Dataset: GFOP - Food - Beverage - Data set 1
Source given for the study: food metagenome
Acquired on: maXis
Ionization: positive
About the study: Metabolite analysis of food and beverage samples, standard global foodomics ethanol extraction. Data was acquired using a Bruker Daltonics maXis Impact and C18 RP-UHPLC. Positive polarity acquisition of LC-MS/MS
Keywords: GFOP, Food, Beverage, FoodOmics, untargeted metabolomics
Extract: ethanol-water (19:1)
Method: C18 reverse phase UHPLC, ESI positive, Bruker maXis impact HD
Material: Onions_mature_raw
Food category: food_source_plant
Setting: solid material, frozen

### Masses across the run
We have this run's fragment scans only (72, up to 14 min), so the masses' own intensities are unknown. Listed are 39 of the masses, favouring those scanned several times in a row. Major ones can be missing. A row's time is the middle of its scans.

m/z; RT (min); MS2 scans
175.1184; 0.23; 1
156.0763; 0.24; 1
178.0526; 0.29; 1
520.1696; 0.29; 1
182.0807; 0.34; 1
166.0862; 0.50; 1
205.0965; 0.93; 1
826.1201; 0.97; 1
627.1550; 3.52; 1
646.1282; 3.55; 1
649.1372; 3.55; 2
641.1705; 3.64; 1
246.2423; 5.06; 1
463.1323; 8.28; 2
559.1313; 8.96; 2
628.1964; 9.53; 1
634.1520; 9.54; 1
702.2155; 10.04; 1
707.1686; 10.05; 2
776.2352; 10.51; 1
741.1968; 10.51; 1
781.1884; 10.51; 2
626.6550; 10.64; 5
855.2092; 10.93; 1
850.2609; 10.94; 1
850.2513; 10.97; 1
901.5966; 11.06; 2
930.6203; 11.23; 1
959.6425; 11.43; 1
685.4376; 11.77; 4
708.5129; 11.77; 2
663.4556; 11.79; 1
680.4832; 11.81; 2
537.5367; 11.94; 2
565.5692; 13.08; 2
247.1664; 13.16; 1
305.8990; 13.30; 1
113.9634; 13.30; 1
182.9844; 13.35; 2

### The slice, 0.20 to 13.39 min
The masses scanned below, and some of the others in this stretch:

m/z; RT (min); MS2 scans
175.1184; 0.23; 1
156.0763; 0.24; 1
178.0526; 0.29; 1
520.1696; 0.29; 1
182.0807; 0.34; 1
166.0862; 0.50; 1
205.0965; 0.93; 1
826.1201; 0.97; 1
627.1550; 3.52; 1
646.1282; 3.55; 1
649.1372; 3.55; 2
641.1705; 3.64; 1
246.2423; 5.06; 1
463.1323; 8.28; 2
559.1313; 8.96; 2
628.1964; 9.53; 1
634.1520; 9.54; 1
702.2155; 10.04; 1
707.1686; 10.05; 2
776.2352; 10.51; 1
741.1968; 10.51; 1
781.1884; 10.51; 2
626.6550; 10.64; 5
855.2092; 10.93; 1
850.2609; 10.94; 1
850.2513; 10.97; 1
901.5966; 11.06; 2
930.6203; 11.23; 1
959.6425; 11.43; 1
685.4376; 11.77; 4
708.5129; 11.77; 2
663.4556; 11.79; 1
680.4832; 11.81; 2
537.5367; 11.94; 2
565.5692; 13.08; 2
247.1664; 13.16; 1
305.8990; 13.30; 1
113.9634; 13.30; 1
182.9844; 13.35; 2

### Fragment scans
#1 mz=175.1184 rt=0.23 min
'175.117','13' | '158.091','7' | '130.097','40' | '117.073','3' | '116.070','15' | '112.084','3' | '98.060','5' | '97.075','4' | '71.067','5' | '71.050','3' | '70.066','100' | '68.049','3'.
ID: Likely Arginine, NC(N)=NCCCC(N)C(=O)O (C6H14N4O2, [M+H]+). (p = 0.85). Class: Carboxylic acids and derivatives.
Structure candidates for C6H14N4O2 [M+H]+, most likely first:
Arginine, NC(N)=NCCCC(N)C(=O)O: 85%
not listed: 15%
Peaks:
m/z 70.066 C4H8N+ (C2H7N3O2 lost)
m/z 98.060 C5H8NO+ (CH7N3O lost)
m/z 116.070 C5H10NO2+ (CH5N3 lost)
m/z 130.097 C5H12N3O+ (CH3NO lost)

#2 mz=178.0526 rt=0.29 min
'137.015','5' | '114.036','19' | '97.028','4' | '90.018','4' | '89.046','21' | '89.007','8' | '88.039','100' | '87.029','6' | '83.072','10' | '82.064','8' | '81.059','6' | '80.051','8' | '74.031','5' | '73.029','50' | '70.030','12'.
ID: [M+H]+ of C6H11NO3S; best candidate, uncertain: S-(1-Propenyl)-cysteine sulfoxide, CC=C[S+]([O-])CC(N)C(=O)O. (p = 0.52). Class: Carboxylic acids and derivatives.
Structure candidates for C6H11NO3S [M+H]+, most likely first:
S-(1-Propenyl)-cysteine sulfoxide, CC=C[S+]([O-])CC(N)C(=O)O: 52%
not listed: 48%
Peaks:
m/z 70.030 C3H4NO+ (C3H8O2S lost)
m/z 73.029 C3H5O2+ (C3H7NOS lost)
m/z 88.039 C3H6NO2+ (C3H6OS lost)

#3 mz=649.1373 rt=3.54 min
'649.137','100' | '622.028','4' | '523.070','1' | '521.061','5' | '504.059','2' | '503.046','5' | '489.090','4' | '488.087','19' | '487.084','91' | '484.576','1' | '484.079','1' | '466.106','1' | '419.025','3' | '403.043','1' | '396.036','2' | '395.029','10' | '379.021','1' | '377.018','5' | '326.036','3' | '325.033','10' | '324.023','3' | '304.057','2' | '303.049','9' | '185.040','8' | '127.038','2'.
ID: [M+Na]+ of C27H30O17; a weak lead is q-Gal-glu, O=c1c(OC2OC(CO)C(O)C(O)C2O)c(-c2ccc(O)c(O)c2)oc2cc(OC3OC(CO)C(O)C(O)C3O)cc(O)c12 or something close to it. (p = 0.52). Class: Flavonoids.
Structure candidates for C27H30O17 [M+Na]+, most likely first:
q-Gal-glu, O=c1c(OC2OC(CO)C(O)C(O)C2O)c(-c2ccc(O)c(O)c2)oc2cc(OC3OC(CO)C(O)C(O)C3O)cc(O)c12: 10%
not listed: 90%
Peaks:
m/z 325.033 C15H10NaO7+
m/z 487.084 C21H20NaO12+ (C6H10O5 lost)
m/z 503.046 C20H16NaO14+ (C7H14O3 lost)
m/z 649.137 precursor

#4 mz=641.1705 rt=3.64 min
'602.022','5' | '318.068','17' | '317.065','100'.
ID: The ion is C28H33O17+. (p = 0.92). Class: Flavonoids.
Structure candidates for C28H32O17 [M+H]+, most likely first:
Isorhamnetin 3-gentiobioside, COc1cc(-c2oc3cc(O)cc(O)c3c(=O)c2OC2OC(COC3OC(CO)C(O)C(O)C3O)C(O)C(O)C2O)ccc1O: 22%
RH-Mpap, COc1cc(O)c2c(=O)c(OC3OC(CO)C(O)C(O)C3OC3OC(CO)C(O)C(O)C3O)c(-c3ccc(O)c(O)c3)oc2c1: 4%
COc1cc(-c2oc3cc(O)cc(O)c3c(=O)c2OC2OC(CO)C(OC3OC(CO)C(O)C(O)C3O)C(O)C2O)ccc1O: 3%
COc1cc(-c2oc3cc(O)cc(O)c3c(=O)c2OC2OC(CO)C(O)C(OC3OC(CO)C(O)C(O)C3O)C2O)ccc1O: 3%
not listed: 68%
Peaks:
m/z 317.065 C16H13O7+

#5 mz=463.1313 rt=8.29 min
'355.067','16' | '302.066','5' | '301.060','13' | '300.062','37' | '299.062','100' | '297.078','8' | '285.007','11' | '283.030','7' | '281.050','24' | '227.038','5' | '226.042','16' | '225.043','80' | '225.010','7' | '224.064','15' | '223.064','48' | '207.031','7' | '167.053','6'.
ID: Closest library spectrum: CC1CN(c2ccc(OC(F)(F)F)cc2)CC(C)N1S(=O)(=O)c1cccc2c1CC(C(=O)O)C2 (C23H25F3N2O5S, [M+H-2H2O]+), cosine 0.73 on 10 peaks; too weak to name it. No formula scored well.

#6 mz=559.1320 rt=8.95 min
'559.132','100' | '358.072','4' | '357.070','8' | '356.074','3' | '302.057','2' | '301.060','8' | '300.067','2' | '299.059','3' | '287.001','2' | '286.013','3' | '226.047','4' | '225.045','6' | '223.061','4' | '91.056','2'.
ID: Likely siloxane background ion. A better scan would help confirm this. (p = 0.93)

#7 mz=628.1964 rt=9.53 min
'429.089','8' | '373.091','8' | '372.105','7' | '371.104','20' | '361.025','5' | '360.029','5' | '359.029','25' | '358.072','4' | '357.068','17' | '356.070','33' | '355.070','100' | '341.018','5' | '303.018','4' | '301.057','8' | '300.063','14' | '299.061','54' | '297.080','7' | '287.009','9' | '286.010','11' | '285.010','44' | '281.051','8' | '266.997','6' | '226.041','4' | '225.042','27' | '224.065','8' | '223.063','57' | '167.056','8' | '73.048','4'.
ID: Likely siloxane background ion. (p = 0.95)

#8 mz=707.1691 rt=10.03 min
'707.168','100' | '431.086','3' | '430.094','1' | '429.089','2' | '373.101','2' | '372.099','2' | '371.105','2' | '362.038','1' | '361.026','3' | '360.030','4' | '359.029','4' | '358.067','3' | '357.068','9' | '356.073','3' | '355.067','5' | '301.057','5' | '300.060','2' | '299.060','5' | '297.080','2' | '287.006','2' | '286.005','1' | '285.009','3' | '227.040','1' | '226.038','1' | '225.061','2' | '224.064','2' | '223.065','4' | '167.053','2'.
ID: Likely siloxane background ion. A better scan would help confirm this. (p = 0.93)

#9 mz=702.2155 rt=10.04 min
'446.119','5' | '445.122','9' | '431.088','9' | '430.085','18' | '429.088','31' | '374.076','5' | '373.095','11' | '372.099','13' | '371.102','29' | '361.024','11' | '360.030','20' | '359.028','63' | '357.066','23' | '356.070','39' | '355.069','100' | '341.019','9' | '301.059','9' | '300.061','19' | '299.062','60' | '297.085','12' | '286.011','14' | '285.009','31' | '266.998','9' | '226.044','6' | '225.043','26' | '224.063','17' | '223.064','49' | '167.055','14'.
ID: Likely siloxane background ion. (p = 0.95)

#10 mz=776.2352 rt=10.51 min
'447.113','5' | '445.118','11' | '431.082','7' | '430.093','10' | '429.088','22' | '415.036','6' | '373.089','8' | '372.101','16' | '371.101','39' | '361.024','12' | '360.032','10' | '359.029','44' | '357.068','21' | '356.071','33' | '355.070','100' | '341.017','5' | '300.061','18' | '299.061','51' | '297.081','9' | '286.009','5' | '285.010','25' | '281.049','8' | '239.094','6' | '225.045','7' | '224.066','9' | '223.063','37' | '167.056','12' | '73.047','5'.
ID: Likely siloxane background ion. (p = 0.95)

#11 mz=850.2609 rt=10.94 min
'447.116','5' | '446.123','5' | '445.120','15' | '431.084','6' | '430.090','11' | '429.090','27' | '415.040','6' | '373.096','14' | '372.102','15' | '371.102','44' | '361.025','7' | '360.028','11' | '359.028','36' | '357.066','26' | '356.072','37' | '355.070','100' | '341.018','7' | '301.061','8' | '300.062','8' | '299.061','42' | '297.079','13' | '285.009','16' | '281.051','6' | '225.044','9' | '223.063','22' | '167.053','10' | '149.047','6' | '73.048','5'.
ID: Likely siloxane background ion. (p = 0.95)

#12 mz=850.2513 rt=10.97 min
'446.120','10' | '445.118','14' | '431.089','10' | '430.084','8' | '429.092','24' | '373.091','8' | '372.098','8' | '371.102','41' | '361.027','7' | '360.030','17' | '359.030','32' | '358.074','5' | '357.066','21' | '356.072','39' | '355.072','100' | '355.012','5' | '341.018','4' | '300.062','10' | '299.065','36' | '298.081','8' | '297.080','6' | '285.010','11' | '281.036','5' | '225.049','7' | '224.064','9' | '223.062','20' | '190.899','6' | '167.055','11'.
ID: Likely siloxane background ion. (p = 0.95)

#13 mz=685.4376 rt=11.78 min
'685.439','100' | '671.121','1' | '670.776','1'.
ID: The ion is C42H63NaO4P+. This ion alone may not settle the call.

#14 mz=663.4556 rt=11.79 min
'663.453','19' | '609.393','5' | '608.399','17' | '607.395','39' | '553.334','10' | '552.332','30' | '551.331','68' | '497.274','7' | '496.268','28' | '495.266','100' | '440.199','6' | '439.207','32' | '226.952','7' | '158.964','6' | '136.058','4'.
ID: Neutral formula C42H63O4P ([M+H]+); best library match Tris(2,4-di-tert-butylphenyl)phosphate, SMILES CC(C)(C)c1ccc(OP(=O)(Oc2ccc(C(C)(C)C)cc2C(C)(C)C)Oc2ccc(C(C)(C)C)cc2C(C)(C)C)c(C(C)(C)C)c1. Compound class: Organic phosphoric acids and derivatives.
Peaks:
m/z 495.266 C30H40O4P+ (C12H24 lost)
m/z 551.331 C34H48O4P+ (C8H16 lost)
m/z 663.453 precursor

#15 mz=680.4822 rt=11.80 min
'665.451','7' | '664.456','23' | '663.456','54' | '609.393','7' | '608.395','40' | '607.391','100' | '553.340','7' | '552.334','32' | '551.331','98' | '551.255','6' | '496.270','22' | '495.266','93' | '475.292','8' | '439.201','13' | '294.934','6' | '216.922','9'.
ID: Comes out with scan 14, and together they fit one molecule, C42H63O4P, as [M+H]+ there and [M+NH4]+ here. Likely Tris(2,4-di-tert-butylphenyl)phosphate, CC(C)(C)c1ccc(OP(=O)(Oc2ccc(C(C)(C)C)cc2C(C)(C)C)Oc2ccc(C(C)(C)C)cc2C(C)(C)C)c(C(C)(C)C)c1 (C42H63O4P, [M+NH4]+). (p = 0.80). Class: Organic phosphoric acids and derivatives.
Structure candidates for C42H63O4P [M+NH4]+, most likely first:
Tris(2,4-di-tert-butylphenyl)phosphate, CC(C)(C)c1ccc(OP(=O)(Oc2ccc(C(C)(C)C)cc2C(C)(C)C)Oc2ccc(C(C)(C)C)cc2C(C)(C)C)c(C(C)(C)C)c1: 80%
not listed: 20%
Peaks:
m/z 439.201 C26H32O4P+
m/z 495.266 C30H40O4P+ (C12H27N lost)
m/z 551.331 C34H48O4P+ (C8H19N lost)
m/z 607.391 C38H56O4P+ (C4H11N lost)
m/z 663.456 C42H64O4P+ (NH3 lost)

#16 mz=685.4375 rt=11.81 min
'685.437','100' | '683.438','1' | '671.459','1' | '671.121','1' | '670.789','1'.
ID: Comes out with scan 14, and the two masses fit one molecule, C42H63O4P, as [M+H]+ there and [M+Na]+ here. The ion is then C42H63NaO4P+.

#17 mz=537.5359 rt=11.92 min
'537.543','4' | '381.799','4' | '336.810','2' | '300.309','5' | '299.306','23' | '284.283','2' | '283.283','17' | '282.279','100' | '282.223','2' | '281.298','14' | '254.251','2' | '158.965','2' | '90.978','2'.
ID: [M+H]+ of C34H68N2O2; a weak lead is N-[2-(hexadecanoylamino)ethyl]hexadecanamide, CCCCCCCCCCCCCCCC(=O)NCCNC(=O)CCCCCCCCCCCCCCC or something close to it. A better scan would help confirm this. (p = 0.61).
Peaks:
m/z 282.279 C18H36NO+
m/z 299.306 C18H39N2O+

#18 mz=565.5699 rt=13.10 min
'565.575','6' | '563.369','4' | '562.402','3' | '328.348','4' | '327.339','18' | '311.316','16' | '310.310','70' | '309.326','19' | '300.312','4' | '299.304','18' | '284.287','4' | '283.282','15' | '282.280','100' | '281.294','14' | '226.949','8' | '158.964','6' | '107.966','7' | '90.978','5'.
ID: [M+H]+ of C36H72N2O2; a weak lead is N-[2-(hexadecanoylamino)ethyl]octadecanamide, CCCCCCCCCCCCCCCCCC(=O)NCCNC(=O)CCCCCCCCCCCCCCC or something close to it. (p = 0.63). Class: Fatty Acyls.
Peaks:
m/z 281.294 C18H37N2+
m/z 282.280 C18H36NO+
m/z 299.304 C18H39N2O+
m/z 309.326 C20H41N2+
m/z 310.310 C20H40NO+
m/z 327.339 C20H43N2O+

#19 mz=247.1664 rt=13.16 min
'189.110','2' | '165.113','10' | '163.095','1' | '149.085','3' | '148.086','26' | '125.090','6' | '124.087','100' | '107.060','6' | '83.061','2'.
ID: Tentative composition C12H19N6+. (p = 0.74).
Peaks:
m/z 107.060 C6H7N2+ (C6H12N4 lost)
m/z 124.087 C6H10N3+ (C6H9N3 lost)
m/z 148.086 C8H10N3+ (C4H9N3 lost)
m/z 165.113 C8H13N4+ (C4H6N2 lost)

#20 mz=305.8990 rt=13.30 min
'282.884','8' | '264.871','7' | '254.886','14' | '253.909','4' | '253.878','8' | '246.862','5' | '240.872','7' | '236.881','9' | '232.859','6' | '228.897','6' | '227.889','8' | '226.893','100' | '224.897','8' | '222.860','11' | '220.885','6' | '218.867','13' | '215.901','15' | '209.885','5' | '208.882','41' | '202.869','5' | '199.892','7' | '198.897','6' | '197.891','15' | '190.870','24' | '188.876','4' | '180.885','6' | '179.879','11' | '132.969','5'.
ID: Likely inorganic or metal-containing ion. (p = 0.80)

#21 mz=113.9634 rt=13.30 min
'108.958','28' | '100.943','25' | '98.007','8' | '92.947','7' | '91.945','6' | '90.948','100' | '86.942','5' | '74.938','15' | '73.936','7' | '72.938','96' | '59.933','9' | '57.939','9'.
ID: Likely iron adduct ion: FeC2H4NO+. (p = 0.97)

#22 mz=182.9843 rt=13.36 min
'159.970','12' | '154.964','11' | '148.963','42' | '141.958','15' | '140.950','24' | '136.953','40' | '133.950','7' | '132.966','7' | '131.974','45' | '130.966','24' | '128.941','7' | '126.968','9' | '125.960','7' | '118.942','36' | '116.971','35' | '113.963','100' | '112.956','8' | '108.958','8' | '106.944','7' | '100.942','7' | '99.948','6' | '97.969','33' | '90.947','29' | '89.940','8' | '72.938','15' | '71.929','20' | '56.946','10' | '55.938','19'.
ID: Likely inorganic or metal-containing ion. A better scan would help confirm this. (p = 0.78)

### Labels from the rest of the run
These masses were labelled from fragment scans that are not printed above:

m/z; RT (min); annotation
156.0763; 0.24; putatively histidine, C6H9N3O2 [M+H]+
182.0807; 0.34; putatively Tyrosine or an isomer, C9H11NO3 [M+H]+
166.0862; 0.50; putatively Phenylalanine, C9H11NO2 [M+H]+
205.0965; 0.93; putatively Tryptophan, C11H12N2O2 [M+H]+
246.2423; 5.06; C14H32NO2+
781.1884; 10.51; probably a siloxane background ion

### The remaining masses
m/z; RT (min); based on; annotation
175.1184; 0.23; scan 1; likely Arginine, C6H14N4O2 [M+H]+
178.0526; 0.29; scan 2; tentatively S-(1-Propenyl)-cysteine sulfoxide, C6H11NO3S [M+H]+
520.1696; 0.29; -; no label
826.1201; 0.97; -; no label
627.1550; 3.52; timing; probably [M+H]+ of the molecule that gives 649.1372 (tentatively q-Gal-glu or an isomer)
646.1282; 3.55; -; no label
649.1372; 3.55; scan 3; tentatively q-Gal-glu or an isomer, C27H30O17 [M+Na]+
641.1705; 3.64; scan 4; C28H33O17+
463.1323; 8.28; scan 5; no label
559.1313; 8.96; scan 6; probably a siloxane background ion
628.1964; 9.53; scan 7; probably a siloxane background ion
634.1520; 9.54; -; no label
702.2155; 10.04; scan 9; probably a siloxane background ion
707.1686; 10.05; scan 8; probably a siloxane background ion
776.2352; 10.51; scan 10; probably a siloxane background ion
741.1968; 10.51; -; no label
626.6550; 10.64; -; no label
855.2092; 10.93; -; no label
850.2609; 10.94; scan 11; probably a siloxane background ion
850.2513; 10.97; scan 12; probably a siloxane background ion
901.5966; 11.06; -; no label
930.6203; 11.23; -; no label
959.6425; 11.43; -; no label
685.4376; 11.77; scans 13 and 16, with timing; probably [M+Na]+ of the molecule that gives 663.4556 (putatively Tris(2,4-di-tert-butylphenyl)phosphate), usually a lab contaminant
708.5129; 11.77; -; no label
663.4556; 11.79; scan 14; putatively Tris(2,4-di-tert-butylphenyl)phosphate, C42H63O4P [M+H]+, usually a lab contaminant
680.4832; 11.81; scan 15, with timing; probably [M+NH4]+ of the molecule that gives 663.4556 (putatively Tris(2,4-di-tert-butylphenyl)phosphate), usually a lab contaminant
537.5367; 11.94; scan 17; tentatively N-[2-(hexadecanoylamino)ethyl]hexadecanamide or an isomer, C34H68N2O2 [M+H]+, usually a lab contaminant
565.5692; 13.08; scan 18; tentatively N-[2-(hexadecanoylamino)ethyl]octadecanamide or an isomer, C36H72N2O2 [M+H]+, usually a lab contaminant
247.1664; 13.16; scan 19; tentatively C12H19N6+
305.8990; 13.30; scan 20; probably an inorganic or metal-containing ion
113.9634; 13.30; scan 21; probably an iron adduct ion
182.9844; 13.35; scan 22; probably an inorganic or metal-containing ion

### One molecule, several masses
- At 3.55 min, 2 masses probably come from one molecule, tentatively q-Gal-glu or an isomer (C27H30O17): 649.1372 [M+Na]+ and 627.1550 [M+H]+.
- At 11.79 min, 3 masses probably come from one molecule, putatively Tris(2,4-di-tert-butylphenyl)phosphate (C42H63O4P), usually a lab contaminant: 663.4556 [M+H]+, 685.4376 [M+Na]+ and 680.4832 [M+NH4]+.